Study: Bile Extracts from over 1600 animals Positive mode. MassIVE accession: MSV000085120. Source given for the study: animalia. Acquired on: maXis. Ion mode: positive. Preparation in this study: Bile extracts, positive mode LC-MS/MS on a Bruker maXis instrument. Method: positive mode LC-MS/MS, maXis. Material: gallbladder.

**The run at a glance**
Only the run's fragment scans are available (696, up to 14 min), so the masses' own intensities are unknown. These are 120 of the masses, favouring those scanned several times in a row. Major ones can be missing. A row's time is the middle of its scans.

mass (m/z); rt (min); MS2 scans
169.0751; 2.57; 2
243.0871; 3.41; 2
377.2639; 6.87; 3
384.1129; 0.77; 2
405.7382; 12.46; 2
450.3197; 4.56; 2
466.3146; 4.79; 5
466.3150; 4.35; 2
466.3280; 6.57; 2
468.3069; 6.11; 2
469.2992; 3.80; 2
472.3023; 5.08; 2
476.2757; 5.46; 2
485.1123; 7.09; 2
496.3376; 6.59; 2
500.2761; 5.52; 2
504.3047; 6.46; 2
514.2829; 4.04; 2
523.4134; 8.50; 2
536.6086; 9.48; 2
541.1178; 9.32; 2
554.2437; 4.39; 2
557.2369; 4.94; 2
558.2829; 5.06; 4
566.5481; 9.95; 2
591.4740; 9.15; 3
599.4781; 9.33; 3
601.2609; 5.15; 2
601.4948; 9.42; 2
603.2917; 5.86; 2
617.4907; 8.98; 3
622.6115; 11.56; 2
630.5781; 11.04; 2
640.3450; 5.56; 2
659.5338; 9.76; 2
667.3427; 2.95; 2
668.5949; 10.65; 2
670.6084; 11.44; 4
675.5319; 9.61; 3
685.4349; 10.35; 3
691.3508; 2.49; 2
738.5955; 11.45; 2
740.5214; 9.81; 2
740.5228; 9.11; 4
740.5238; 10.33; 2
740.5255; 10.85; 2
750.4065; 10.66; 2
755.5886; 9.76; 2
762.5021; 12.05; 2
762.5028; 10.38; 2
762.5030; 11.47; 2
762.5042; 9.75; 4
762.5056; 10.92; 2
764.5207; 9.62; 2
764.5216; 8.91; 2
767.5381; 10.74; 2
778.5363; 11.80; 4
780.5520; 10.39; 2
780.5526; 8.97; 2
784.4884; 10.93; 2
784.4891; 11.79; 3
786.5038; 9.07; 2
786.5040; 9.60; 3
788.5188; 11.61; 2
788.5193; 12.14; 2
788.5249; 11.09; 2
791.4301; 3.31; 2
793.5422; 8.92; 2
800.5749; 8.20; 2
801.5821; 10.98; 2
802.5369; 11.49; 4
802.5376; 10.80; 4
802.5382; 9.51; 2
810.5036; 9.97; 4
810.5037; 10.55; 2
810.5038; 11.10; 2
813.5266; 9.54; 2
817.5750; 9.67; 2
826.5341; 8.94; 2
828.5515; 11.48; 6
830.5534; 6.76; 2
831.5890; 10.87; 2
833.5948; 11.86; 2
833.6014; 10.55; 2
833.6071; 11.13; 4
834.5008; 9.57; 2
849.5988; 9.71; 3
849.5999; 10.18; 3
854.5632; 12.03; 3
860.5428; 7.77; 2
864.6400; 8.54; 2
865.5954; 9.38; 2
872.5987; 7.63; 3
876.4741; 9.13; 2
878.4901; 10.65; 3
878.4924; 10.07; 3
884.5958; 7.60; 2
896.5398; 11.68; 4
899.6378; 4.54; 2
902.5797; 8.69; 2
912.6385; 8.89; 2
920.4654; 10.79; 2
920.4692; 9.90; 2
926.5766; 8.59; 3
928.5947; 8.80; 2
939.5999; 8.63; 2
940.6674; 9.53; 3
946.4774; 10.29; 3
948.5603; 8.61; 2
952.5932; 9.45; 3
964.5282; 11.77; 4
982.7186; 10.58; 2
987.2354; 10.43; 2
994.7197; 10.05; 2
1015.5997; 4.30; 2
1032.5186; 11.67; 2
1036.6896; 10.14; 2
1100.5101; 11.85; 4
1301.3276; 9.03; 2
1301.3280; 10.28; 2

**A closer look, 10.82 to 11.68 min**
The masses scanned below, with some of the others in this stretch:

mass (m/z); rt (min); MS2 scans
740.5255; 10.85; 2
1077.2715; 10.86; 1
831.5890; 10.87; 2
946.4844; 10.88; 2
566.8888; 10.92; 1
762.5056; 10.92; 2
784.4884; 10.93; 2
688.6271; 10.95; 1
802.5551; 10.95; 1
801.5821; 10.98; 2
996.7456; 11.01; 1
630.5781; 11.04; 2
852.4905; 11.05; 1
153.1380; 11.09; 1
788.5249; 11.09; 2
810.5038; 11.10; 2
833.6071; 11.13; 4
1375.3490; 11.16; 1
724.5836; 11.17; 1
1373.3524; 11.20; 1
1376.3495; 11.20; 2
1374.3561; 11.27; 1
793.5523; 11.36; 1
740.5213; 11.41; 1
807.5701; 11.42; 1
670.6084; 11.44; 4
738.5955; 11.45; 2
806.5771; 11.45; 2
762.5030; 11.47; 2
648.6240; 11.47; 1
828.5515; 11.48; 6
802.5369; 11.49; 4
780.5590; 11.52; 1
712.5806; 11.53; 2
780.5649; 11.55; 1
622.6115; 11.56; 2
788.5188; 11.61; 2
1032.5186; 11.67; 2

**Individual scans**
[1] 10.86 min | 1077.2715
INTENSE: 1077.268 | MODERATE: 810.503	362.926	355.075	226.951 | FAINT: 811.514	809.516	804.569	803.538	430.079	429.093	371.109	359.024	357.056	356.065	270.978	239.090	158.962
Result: Likely siloxane background ion. A better scan would help confirm this.

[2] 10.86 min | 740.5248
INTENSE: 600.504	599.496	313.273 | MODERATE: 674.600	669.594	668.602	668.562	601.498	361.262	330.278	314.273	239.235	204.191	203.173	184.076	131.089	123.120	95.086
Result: Ion formula C41H75NO8P+; adduct and structure open. Likely class: Glycerophospholipids.

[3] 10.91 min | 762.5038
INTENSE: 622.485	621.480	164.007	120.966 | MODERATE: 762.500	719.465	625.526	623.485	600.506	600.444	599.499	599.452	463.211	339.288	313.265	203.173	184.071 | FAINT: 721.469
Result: Ion formula C41H74NNaO8P+; adduct and structure open.

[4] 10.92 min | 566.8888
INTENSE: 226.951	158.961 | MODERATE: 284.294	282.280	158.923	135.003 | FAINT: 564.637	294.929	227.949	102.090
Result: Likely salt cluster ion. A better scan would help confirm this.

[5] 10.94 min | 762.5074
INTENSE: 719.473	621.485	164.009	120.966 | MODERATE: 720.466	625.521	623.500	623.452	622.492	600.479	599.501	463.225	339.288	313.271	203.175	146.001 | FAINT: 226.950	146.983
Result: Likely formula C41H74NO8P ([M+Na]+, ion C41H74NNaO8P+). Likely class: Glycerophospholipids. A better scan would help confirm this.

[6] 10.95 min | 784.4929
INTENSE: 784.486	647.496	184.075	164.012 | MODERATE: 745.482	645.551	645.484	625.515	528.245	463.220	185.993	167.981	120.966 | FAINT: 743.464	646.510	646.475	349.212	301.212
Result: Appears at about the same time as scan 5, and together they fit one molecule, C41H74NO8P, as [M+Na]+ there and [M+2Na-H]+ here. Going by this scan only: The ion is best explained as C45H71NO8P+.

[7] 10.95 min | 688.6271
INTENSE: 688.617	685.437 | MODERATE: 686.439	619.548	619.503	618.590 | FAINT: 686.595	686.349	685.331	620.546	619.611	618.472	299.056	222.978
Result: Best ion formula, uncertain: C42H83NNaO4+. Another ion of the same compound would help confirm this.

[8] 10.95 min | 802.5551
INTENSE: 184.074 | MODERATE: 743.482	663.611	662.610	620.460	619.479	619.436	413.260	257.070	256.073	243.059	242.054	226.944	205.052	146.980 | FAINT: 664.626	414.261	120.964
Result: Best ion formula, uncertain: C43H81NO10P+. Likely class: Glycerophospholipids.

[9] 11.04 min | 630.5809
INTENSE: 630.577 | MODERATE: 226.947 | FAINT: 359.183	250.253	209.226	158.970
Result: Best ion formula, uncertain: C39H77NNaO3+. A better scan would help confirm this.

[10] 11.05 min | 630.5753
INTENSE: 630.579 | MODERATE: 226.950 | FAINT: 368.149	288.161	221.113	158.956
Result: Best ion formula, uncertain: C39H77NNaO3+. A better scan would help confirm this.

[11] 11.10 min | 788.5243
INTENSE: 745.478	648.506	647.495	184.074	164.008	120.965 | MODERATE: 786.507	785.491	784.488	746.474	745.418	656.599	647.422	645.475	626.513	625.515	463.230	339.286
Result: Tentatively the lipid PE 38:5 (C43H76NO8P, [M+Na]+). A better scan would help confirm this.

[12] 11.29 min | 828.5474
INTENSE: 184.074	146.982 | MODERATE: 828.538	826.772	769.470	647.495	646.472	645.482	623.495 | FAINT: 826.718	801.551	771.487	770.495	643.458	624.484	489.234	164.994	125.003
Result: Best ion formula, uncertain: C46H80NNaO8P+.

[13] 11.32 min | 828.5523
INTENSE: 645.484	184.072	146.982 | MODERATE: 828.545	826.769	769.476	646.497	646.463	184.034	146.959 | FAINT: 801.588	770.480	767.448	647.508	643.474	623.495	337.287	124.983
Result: Best ion formula, uncertain: C46H80NNaO8P+.

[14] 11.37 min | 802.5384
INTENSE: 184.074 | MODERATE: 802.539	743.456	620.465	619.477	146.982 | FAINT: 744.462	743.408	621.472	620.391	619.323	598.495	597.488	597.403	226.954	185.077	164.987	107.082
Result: Ion formula C44H78NNaO8P+; adduct and structure open.

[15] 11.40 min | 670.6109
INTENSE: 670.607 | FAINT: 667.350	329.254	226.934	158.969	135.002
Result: Best ion formula, uncertain: C44H80NO3+. A better scan would help confirm this.

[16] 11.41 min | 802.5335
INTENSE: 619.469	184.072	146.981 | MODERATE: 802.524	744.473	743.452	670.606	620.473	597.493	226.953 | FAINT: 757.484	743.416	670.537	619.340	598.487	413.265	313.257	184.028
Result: Probably PC 38:8, C46H76NO8P, as [M+H]+.

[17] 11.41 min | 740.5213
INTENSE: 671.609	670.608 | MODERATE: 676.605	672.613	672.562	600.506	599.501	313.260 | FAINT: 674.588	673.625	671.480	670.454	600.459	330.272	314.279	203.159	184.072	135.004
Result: Fragment formulas: 670.454 C40H65NO5P+, 599.501 C39H67O4+. Best ion formula, uncertain: C41H75NO8P+. Some main peaks are unassigned, so the spectrum may be mixed.

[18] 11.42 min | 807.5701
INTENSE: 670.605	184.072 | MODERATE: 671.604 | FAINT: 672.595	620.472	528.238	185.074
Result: Tentatively the lipid PC 38:6 (C46H80NO8P, [M+H]+). What was isolated is the M+1 isotope of that ion.

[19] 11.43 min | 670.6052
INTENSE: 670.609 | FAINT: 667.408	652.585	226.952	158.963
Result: Likely inorganic or metal-containing ion. A better scan would help confirm this.

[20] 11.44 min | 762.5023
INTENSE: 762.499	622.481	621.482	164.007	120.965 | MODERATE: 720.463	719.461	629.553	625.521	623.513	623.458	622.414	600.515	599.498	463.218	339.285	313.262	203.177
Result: Likely formula C41H74NO8P ([M+Na]+, ion C41H74NNaO8P+).

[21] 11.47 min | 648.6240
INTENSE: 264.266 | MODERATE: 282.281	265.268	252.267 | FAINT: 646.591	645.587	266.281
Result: Fragment formulas: 282.281 C18H36NO+, 264.266 C18H34N+, 252.267 C17H34N+. Level 3: Cer 18:1;O2/24:1 | C42H81NO3 | [M+H]+. Double-bond positions are not determined.

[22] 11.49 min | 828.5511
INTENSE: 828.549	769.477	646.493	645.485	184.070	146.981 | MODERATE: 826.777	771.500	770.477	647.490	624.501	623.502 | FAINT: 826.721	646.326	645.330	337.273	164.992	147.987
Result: Ion formula C46H80NNaO8P+; adduct and structure open. A better scan would help confirm this.

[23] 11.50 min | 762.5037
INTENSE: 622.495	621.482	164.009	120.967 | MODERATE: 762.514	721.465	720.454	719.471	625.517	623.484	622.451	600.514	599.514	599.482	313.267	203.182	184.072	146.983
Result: Assigned product ions: 720.454 C40H67NO8P+, 625.517 C41H69O4+, 622.495 C37H69NO4P+, 164.009 C4H7NO4P+, 146.983 C4H4O4P+, 120.967 C2H2O4P+. Best ion formula, uncertain: C43H73NO8P+.

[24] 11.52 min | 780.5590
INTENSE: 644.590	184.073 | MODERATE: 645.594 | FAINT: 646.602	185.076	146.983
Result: Best ion formula, uncertain: C44H79NO8P+. A better scan would help confirm this.

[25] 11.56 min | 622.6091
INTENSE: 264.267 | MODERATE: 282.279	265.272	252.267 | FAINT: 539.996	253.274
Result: Level 3: Cer 18:1;O2/22:0 | C40H79NO3 | [M+H]+.

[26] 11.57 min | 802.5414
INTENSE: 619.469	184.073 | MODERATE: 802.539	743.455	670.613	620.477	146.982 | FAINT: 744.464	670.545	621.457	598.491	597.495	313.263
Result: Ion formula C44H78NNaO8P+; adduct and structure open.

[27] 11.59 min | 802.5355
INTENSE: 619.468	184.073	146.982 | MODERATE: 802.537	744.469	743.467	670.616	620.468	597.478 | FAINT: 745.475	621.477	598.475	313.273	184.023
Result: Fragments: 743.467 C43H68O8P+, 146.982 C4H4O4P+. Probably PC 38:8, C46H76NO8P, as [M+H]+.

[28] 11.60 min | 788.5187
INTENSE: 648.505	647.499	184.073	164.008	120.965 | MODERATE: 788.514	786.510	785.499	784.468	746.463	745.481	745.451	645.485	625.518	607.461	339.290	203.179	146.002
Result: Best ion formula, uncertain: C43H76NNaO8P+.

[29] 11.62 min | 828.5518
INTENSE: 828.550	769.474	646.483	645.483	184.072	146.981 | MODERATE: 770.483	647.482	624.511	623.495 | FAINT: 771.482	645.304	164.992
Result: Ion formula C46H80NNaO8P+; adduct and structure open.

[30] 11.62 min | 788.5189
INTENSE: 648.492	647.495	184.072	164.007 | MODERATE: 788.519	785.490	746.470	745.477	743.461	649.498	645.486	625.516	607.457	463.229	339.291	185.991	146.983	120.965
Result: Fragments: 746.470 C42H69NO8P+, 745.477 C43H70O8P+, 743.461 C43H68O8P+, 625.516 C41H69O4+, 146.983 C4H4O4P+. Best ion formula, uncertain: C45H75NO8P+.

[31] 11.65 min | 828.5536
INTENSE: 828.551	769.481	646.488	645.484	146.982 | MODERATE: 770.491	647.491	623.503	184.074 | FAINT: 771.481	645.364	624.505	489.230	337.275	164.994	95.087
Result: Ion formula C46H80NNaO8P+; adduct and structure open. Likely class: Glycerophospholipids.

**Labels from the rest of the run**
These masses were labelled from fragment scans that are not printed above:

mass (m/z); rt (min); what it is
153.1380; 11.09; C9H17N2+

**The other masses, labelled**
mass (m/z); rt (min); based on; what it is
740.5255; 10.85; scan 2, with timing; probably [M+H]+ of the molecule that gives 762.5056 (C41H74NO8P)
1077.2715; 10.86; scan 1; probably a siloxane background ion
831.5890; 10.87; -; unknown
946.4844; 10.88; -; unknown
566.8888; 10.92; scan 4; probably a salt cluster ion
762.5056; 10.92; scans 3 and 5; probably C41H74NO8P [M+Na]+
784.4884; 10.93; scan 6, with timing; C45H71NO8P+, though it may just be [M+2Na-H]+ of the molecule that gives 762.5056 (C41H74NO8P)
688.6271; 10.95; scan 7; tentatively C42H83NNaO4+
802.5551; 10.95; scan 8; tentatively C43H81NO10P+
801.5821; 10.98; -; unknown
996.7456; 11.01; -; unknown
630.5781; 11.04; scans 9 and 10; tentatively C39H77NNaO3+
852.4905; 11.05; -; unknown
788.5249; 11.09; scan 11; tentatively PE 38:5, C43H76NO8P [M+Na]+
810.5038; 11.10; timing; probably [M+2Na-H]+ of the molecule that gives 788.5249 (tentatively PE 38:5)
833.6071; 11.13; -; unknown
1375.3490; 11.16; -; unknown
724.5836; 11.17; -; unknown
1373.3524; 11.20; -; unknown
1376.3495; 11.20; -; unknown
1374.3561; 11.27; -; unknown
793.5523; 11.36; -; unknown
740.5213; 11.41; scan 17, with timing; probably [M+H]+ of the molecule that gives 762.5030 (C41H74NO8P)
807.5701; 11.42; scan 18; perhaps an isotope peak of C46H81NO8P+
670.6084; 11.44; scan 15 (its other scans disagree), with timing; tentatively C44H80NO3+, though it may just be [M+Na]+ of the molecule that gives 648.6240 (Cer 18:1;O2/24:1)
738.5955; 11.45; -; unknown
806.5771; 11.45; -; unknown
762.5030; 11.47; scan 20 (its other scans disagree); probably C41H74NO8P [M+Na]+
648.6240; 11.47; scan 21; Cer 18:1;O2/24:1, C42H81NO3 [M+H]+
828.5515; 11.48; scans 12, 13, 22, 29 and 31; tentatively C46H80NNaO8P+
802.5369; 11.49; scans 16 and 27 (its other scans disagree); likely PC 38:8, C46H76NO8P [M+H]+
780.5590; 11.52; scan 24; tentatively C44H79NO8P+
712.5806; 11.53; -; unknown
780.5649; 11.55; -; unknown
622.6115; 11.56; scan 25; Cer 18:1;O2/22:0, C40H79NO3 [M+H]+
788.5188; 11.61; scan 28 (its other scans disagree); tentatively C43H76NNaO8P+
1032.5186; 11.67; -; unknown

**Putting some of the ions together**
- At 10.92 min, 2 masses probably come from one molecule, C41H74NO8P: 762.5056 [M+Na]+ and 740.5255 [M+H]+.
- At 11.09 min, 2 masses probably come from one molecule, tentatively PE 38:5 (C43H76NO8P): 788.5249 [M+Na]+ and 810.5038 [M+2Na-H]+.
- At 11.47 min, 2 masses probably come from one molecule, C41H74NO8P: 762.5030 [M+Na]+ and 740.5213 [M+H]+.